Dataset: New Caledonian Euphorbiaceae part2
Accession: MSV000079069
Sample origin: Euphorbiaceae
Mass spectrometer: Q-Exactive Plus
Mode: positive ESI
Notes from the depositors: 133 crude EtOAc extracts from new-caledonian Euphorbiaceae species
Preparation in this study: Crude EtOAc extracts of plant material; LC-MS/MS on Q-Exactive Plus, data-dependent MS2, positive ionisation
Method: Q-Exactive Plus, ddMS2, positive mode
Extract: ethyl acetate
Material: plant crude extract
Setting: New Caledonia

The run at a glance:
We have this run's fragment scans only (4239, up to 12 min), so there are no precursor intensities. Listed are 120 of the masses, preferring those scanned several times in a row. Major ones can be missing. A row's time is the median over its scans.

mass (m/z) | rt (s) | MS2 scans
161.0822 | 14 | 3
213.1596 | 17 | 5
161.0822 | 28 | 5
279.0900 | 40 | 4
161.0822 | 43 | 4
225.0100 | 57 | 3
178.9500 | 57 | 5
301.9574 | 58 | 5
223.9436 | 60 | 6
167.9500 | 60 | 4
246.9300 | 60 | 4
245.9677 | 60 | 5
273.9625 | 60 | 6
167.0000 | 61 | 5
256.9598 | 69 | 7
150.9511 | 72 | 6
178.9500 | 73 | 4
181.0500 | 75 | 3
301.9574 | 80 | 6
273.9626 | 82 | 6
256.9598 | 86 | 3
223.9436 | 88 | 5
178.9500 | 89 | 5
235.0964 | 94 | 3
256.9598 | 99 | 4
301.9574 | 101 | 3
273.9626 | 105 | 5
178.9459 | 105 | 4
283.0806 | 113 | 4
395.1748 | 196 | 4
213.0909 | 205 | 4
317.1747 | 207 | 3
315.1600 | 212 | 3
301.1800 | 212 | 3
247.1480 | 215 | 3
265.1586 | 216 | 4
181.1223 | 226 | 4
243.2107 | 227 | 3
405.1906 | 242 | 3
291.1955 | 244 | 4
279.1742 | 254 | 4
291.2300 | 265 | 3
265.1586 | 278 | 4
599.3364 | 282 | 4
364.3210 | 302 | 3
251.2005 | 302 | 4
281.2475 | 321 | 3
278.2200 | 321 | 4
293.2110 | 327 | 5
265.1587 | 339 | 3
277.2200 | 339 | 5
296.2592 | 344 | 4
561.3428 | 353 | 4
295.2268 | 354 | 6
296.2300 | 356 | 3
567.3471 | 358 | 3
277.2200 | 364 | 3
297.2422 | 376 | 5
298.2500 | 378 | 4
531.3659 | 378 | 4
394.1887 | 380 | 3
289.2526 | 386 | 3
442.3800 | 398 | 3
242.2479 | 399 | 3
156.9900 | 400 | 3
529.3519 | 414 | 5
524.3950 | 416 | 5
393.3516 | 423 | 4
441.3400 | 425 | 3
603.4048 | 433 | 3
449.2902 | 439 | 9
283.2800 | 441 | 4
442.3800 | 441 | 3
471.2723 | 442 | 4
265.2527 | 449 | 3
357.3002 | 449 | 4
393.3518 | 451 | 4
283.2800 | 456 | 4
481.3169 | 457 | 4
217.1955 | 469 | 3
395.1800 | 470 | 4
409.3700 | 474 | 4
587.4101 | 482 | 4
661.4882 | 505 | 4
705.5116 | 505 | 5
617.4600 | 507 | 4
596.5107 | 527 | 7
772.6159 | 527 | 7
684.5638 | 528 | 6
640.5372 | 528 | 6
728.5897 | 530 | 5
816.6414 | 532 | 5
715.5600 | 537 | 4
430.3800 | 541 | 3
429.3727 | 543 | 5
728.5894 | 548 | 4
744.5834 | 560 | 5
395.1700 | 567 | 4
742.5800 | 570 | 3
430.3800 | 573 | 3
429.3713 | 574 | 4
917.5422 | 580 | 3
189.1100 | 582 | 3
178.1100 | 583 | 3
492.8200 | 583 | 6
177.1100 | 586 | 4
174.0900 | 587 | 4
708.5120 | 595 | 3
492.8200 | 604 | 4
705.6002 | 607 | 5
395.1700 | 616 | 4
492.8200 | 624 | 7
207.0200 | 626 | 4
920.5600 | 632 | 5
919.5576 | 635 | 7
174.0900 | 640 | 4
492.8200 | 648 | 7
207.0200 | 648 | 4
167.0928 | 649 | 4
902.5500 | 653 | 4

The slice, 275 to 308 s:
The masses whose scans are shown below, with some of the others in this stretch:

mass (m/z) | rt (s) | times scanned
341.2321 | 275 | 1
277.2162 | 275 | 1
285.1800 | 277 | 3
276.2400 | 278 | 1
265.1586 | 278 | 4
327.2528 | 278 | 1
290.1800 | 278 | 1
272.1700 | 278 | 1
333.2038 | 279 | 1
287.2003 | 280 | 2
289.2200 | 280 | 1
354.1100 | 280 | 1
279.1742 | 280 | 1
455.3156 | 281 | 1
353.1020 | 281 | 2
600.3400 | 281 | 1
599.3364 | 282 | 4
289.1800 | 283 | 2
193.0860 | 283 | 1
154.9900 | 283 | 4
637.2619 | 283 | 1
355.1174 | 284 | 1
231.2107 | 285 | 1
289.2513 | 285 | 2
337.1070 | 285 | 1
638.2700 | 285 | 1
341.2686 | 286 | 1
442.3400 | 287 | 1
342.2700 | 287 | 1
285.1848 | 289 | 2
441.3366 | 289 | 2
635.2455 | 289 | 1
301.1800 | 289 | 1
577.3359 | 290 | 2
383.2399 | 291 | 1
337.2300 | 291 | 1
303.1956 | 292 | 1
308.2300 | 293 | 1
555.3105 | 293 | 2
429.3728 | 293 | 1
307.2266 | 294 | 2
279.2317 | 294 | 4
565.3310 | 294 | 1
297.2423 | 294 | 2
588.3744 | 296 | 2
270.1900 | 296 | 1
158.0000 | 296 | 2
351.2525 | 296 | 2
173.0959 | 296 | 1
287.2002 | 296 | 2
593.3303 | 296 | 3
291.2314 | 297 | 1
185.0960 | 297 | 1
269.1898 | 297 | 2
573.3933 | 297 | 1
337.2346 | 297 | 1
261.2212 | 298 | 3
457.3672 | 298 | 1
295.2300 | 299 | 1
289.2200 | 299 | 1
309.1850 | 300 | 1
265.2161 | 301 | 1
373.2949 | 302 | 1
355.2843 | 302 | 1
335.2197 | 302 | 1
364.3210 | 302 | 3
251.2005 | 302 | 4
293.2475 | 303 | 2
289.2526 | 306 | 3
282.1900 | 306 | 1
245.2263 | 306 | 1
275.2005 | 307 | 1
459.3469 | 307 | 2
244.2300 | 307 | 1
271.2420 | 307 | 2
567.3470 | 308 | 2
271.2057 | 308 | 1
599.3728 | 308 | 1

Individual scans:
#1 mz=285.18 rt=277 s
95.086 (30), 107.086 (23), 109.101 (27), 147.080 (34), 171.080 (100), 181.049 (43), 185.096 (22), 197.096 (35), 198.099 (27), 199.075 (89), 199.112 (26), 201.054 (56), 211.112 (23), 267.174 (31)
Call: Low-mass fragments fit 109.101 C8H13+, 107.086 C8H11+, 95.086 C7H11+.

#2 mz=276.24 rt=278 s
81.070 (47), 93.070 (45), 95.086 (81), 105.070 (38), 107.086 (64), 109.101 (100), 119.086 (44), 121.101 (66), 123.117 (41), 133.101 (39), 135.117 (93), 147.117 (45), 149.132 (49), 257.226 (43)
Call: Composition C19H31O+; not identified further. What was isolated is the M+1 isotope of that ion. (p = 0.97)

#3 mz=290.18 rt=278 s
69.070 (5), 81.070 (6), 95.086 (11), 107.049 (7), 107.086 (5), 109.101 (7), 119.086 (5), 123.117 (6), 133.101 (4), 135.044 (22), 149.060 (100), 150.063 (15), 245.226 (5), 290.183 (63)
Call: Low-mass fragments fit 109.101 C8H13+, 95.086 C7H11+, 81.070 C6H9+.

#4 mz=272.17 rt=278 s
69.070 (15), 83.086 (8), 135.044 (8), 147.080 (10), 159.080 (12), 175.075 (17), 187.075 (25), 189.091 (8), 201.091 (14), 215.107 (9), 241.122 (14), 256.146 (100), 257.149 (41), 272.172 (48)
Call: Low-mass fragments fit 83.086 C6H11+, 69.070 C5H9+.

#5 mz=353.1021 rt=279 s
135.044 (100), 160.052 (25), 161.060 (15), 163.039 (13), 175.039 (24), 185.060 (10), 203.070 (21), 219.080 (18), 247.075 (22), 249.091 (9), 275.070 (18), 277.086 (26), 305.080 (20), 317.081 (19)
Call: Tentative: Savinin (C20H16O6, [M+H]+), O=C1OCC(Cc2ccc3c(c2)OCO3)C1=Cc1ccc2c(c1)OCO2, or a close isomer. Compound class: Lignans, neolignans and related compounds > Furanoid lignans.
Peaks: 317.081: C20H13O4+ loss of 2 H2O; 305.080: C19H13O4+ loss of CH4O2; 277.086: C18H13O3+ loss of C2H4O3; 275.070: C18H11O3+ loss of C2H6O3; 249.091: C17H13O2+; 247.075: C17H11O2+; 219.080: C16H11O+; 185.060: C12H9O2+; 175.039: C10H7O3+; 163.039: C9H7O3+; 161.060: C10H9O2+; 160.052: C10H8O2+•; 135.044: C8H7O2+

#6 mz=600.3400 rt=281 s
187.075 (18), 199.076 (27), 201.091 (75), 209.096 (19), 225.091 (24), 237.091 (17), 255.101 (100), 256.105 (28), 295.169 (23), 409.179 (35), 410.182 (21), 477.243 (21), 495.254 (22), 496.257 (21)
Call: Unknown.

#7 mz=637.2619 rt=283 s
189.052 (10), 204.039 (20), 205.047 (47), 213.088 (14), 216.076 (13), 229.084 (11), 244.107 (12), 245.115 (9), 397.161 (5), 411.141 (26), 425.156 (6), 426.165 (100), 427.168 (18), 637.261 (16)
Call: Not annotated.

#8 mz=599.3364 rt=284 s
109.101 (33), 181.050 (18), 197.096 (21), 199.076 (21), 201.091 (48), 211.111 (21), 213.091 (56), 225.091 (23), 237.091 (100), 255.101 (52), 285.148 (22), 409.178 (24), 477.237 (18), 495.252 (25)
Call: Low-mass fragments fit 109.101 C8H13+.

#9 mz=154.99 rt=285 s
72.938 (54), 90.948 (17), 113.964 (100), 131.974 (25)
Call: Likely inorganic or metal-containing ion. (p = 0.80)

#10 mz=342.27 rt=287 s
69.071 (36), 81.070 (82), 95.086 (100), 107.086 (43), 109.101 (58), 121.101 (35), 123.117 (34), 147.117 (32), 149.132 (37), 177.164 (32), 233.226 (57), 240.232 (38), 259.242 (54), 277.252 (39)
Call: Low-mass fragments fit 109.101 C8H13+, 107.086 C8H11+, 95.086 C7H11+, 81.070 C6H9+.

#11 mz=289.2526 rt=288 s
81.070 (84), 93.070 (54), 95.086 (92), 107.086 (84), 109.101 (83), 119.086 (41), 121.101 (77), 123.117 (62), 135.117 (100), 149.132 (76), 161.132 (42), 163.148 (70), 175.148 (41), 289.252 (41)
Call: Lipid FA 20:3 (C20H34O2, [M+H-H2O]+), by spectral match. (fatty acid).
Peaks: 289.252: C20H33O+ precursor; 175.148: C13H19+; 163.148: C12H19+; 161.132: C12H17+; 149.132: C11H17+; 119.086: C9H11+; 109.101: C8H13+; 107.086: C8H11+; 95.086: C7H11+; 93.070: C7H9+; 81.070: C6H9+

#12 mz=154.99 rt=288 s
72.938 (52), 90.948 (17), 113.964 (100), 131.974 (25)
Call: Likely inorganic or metal-containing ion. (p = 0.80)

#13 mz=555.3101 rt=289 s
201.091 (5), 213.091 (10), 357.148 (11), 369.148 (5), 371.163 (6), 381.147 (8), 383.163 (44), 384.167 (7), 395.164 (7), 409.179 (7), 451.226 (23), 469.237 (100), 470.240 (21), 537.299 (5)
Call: No confident match or formula.

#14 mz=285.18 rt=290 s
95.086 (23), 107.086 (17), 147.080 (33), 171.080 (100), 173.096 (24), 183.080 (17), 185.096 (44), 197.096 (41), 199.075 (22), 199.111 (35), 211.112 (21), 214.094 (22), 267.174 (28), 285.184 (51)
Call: Low-mass fragments fit 107.086 C8H11+, 95.086 C7H11+.

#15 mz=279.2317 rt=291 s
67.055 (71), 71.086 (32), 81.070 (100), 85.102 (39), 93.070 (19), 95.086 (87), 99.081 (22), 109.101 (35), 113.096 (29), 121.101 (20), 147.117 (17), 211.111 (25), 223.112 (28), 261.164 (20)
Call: Low-mass fragments fit 113.096 C7H13O+, 109.101 C8H13+, 99.081 C6H11O+, 95.086 C7H11+, 93.070 C7H9+, 85.102 C6H13+, 81.070 C6H9+, 71.086 C5H11+, 67.055 C5H7+.

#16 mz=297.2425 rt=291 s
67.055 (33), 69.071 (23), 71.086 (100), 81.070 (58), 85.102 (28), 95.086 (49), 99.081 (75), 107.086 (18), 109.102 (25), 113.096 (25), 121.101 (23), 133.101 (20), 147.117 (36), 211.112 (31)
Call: [M+H-H2O]+ of FA 18:1;O2, C18H34O4; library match, given at the level the spectrum supports. The places of the oxygens and of any double bond are not determined.
Peaks: 113.096: C7H13O+; 109.102: C8H13+; 107.086: C8H11+; 99.081: C6H11O+; 95.086: C7H11+; 85.102: C6H13+; 81.070: C6H9+; 71.086: C5H11+; 69.071: C5H9+; 67.055: C5H7+

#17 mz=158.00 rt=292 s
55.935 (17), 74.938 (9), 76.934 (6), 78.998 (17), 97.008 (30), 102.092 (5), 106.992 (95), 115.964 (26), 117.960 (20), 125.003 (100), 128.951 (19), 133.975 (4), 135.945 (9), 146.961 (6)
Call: Likely inorganic or metal-containing ion. A better scan would help confirm this. (p = 0.78)

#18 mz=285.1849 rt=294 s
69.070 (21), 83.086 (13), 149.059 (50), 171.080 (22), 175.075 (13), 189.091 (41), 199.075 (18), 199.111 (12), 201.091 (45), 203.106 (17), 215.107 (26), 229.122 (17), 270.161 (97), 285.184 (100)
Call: Low-mass fragments fit 83.086 C6H11+, 69.070 C5H9+.

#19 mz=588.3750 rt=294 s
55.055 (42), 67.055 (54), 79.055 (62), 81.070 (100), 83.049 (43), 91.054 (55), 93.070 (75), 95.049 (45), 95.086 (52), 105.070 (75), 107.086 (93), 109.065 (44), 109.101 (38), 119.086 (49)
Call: Low-mass fragments fit 119.086 C9H11+, 109.101 C8H13+, 109.065 C7H9O+, 107.086 C8H11+, 105.070 C8H9+, 95.086 C7H11+, 95.049 C6H7O+, 93.070 C7H9+, 91.054 C7H7+, 83.049 C5H7O+, 81.070 C6H9+, 79.055 C6H7+, 67.055 C5H7+.

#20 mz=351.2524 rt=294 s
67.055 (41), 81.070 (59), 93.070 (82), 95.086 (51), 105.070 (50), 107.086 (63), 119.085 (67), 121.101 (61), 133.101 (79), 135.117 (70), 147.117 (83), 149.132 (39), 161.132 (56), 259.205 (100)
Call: Low-mass fragments fit 149.132 C11H17+, 119.085 C9H11+, 107.086 C8H11+, 105.070 C8H9+, 95.086 C7H11+, 93.070 C7H9+, 81.070 C6H9+, 67.055 C5H7+.

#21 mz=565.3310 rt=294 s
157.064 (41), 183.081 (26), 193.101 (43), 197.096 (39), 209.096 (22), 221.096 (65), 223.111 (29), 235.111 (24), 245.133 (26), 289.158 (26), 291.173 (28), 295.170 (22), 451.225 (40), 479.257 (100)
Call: No annotation.

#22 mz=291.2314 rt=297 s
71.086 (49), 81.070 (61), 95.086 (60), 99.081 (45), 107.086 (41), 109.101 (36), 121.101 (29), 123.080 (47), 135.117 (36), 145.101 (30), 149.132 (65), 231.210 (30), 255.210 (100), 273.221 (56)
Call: Level 3: C19H30O2 | [M+H]+ | Androsterone or isomer | CC12CCC3C(CCC4CC(O)CCC43C)C1CCC2=O The isomer Dihydrotestosterone (CC12CCC3C(CCC4CC(=O)CCC43C)C1CCC2O) fits about as well.
Peaks: 255.210: C19H27+ loss of 2 H2O; 149.132: C11H17+; 145.101: C11H13+; 123.080: C8H11O+; 109.101: C8H13+; 107.086: C8H11+; 95.086: C7H11+; 81.070: C6H9+

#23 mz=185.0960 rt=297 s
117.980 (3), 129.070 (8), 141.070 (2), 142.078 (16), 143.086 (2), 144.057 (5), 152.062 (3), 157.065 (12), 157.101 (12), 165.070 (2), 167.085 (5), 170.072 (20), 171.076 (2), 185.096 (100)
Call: Low-mass fragments fit 157.101 C12H13+, 143.086 C11H11+, 141.070 C11H9+, 129.070 C10H9+.

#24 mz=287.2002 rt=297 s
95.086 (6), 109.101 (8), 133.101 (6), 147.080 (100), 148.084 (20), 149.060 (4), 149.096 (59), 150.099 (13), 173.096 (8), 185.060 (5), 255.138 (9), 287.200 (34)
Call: Low-mass fragments fit 173.096 C12H13O+, 149.096 C10H13O+, 147.080 C10H11O+, 109.101 C8H13+, 95.086 C7H11+.

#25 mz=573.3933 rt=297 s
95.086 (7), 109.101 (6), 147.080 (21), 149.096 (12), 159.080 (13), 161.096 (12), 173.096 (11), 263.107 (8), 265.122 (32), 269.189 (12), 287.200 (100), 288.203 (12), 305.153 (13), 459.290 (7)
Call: Possibly a dimer of the ion at 287.200. Low-mass fragments fit 149.096 C10H13O+, 147.080 C10H11O+, 109.101 C8H13+, 95.086 C7H11+.

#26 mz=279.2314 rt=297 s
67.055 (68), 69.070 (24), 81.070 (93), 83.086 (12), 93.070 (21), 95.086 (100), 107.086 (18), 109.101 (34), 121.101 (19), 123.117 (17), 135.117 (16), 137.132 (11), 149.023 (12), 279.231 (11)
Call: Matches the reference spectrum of FA 18:2;O: C18H32O3, ion [M+H-H2O]+. Compound class: fatty acid.
Peaks: 279.231: C18H31O2+ precursor; 137.132: C10H17+; 109.101: C8H13+; 107.086: C8H11+; 95.086: C7H11+; 93.070: C7H9+; 83.086: C6H11+; 81.070: C6H9+; 69.070: C5H9+; 67.055: C5H7+

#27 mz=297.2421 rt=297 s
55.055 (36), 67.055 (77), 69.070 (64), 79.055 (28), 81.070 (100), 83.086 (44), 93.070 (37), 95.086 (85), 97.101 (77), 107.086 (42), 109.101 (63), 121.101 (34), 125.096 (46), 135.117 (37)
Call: C18H32O3, seen as [M+H]+: FA 18:2;O. The places of the oxygens and of any double bond are not determined.
Peaks: 125.096: C8H13O+; 109.101: C8H13+; 107.086: C8H11+; 97.101: C7H13+; 95.086: C7H11+; 93.070: C7H9+; 83.086: C6H11+; 81.070: C6H9+; 79.055: C6H7+; 69.070: C5H9+; 67.055: C5H7+; 55.055: C4H7+

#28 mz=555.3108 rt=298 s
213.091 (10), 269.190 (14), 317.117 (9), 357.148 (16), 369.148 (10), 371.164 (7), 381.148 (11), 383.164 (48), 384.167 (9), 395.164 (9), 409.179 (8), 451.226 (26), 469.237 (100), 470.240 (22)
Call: Not annotated.

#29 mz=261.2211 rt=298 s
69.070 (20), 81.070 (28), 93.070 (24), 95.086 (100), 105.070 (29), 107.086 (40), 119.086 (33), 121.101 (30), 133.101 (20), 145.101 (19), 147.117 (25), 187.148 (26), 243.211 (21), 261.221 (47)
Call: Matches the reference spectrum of FA 18:3: C18H30O2, ion [M+H-H2O]+.
Peaks: 261.221: C18H29O+ precursor; 243.211: C18H27+ loss of H2O; 187.148: C14H19+ loss of C4H10O; 145.101: C11H13+; 119.086: C9H11+; 107.086: C8H11+; 105.070: C8H9+; 95.086: C7H11+; 93.070: C7H9+; 81.070: C6H9+; 69.070: C5H9+

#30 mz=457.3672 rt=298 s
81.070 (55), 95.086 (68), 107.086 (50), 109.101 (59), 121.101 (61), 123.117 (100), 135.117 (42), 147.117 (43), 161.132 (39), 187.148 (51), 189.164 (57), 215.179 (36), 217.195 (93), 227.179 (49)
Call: [M+H]+ of C30H48O3. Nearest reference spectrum Ursolic acid, CC1CCC2(C(=O)O)CCC3(C)C(=CCC4C5(C)CCC(O)C(C)(C)C5CCC43C)C2C1C; the fit is partial, so an isomer is as likely.
Peaks: 217.195: C16H25+; 215.179: C16H23+; 189.164: C14H21+; 187.148: C14H19+; 161.132: C12H17+; 109.101: C8H13+; 107.086: C8H11+; 95.086: C7H11+; 81.070: C6H9+

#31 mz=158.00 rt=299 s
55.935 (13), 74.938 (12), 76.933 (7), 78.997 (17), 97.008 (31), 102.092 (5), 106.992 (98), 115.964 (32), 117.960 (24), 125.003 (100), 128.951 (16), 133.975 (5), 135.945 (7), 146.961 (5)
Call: Likely inorganic or metal-containing ion. A better scan would help confirm this. (p = 0.78)

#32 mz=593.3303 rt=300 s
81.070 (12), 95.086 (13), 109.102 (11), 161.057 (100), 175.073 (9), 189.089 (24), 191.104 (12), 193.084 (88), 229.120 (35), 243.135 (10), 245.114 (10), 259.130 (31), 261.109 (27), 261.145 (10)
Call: Low-mass fragments fit 109.102 C8H13+, 95.086 C7H11+, 81.070 C6H9+.

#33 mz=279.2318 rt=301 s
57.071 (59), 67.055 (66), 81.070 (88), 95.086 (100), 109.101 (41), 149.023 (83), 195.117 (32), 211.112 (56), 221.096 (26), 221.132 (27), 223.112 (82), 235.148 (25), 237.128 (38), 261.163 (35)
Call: Low-mass fragments fit 109.101 C8H13+, 95.086 C7H11+, 81.070 C6H9+.

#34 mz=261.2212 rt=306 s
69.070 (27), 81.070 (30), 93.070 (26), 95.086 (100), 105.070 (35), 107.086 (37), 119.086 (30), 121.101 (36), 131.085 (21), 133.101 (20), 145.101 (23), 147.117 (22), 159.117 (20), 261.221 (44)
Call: [M+H-H2O]+ of FA 18:3, C18H30O2; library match, given at the level the spectrum supports. Class: fatty acid.
Peaks: 261.221: C18H29O+ precursor; 159.117: C12H15+; 145.101: C11H13+; 131.085: C10H11+; 119.086: C9H11+; 107.086: C8H11+; 105.070: C8H9+; 95.086: C7H11+; 93.070: C7H9+; 81.070: C6H9+; 69.070: C5H9+

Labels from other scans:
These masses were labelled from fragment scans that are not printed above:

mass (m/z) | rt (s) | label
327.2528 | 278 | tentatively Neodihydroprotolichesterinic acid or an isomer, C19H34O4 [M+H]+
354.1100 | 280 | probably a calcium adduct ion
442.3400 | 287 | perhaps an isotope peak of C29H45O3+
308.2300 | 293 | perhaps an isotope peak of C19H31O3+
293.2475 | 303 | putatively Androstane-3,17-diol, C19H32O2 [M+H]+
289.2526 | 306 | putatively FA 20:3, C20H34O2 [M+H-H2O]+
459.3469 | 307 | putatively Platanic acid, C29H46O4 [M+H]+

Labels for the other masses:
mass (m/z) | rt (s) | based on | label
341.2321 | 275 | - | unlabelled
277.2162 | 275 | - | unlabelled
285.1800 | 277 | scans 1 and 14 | unlabelled
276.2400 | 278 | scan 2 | perhaps an isotope peak of C19H31O+
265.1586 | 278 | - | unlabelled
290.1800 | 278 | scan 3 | unlabelled
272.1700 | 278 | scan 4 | unlabelled
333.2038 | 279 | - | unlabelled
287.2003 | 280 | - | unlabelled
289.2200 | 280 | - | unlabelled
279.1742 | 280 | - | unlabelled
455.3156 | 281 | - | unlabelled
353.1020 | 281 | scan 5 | tentatively Savinin or an isomer, C20H16O6 [M+H]+
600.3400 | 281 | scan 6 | unlabelled
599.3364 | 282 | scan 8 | unlabelled
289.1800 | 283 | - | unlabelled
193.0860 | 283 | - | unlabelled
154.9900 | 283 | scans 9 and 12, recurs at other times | probably an inorganic or metal-containing ion (perhaps background, or a peak's tail)
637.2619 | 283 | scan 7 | unlabelled
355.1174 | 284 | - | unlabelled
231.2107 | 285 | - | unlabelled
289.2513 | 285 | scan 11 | putatively FA 20:3, C20H34O2 [M+H-H2O]+
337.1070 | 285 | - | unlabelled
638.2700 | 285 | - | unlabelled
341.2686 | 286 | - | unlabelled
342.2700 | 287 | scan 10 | unlabelled
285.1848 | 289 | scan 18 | unlabelled
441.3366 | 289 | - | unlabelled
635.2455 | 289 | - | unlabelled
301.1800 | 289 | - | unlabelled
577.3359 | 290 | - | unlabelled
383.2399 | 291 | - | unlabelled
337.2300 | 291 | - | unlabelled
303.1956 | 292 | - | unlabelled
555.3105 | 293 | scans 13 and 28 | unlabelled
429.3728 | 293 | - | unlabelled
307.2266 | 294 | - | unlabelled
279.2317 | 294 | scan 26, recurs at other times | putatively FA 18:2;O, C18H32O3 [M+H-H2O]+ (perhaps background, or a peak's tail)
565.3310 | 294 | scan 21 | unlabelled
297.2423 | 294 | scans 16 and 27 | putatively FA 18:1;O2, C18H34O4 [M+H-H2O]+
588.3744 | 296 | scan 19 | unlabelled
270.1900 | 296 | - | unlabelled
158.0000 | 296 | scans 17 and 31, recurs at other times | probably an inorganic or metal-containing ion (perhaps background, or a peak's tail)
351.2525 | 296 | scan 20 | unlabelled
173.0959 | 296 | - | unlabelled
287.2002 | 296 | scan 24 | unlabelled
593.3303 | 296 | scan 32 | unlabelled
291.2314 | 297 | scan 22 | tentatively Androsterone or an isomer, C19H30O2 [M+H]+
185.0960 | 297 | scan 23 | unlabelled
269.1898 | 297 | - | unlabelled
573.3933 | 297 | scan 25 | unlabelled
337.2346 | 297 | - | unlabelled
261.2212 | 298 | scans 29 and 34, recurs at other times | putatively FA 18:3, C18H30O2 [M+H-H2O]+ (perhaps background, or a peak's tail)
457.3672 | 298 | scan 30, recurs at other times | tentatively Ursolic acid or an isomer, C30H48O3 [M+H]+ (perhaps background, or a peak's tail)
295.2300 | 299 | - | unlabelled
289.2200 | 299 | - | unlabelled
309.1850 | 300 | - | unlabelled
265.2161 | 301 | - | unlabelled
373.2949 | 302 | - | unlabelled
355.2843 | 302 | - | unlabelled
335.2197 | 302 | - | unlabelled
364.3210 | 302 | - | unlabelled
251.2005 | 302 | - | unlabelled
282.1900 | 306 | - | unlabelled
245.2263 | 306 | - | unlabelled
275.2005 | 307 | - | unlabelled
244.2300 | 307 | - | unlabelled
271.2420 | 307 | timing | probably [M+H-2H2O]+ of the molecule that gives 289.2526 (putatively FA 20:3)
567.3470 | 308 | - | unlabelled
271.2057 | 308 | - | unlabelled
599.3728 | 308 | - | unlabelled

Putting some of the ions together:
- At 306 s, 2 masses probably come from one molecule, putatively FA 20:3 (C20H34O2): 289.2526 [M+H-H2O]+ and 271.2420 [M+H-2H2O]+.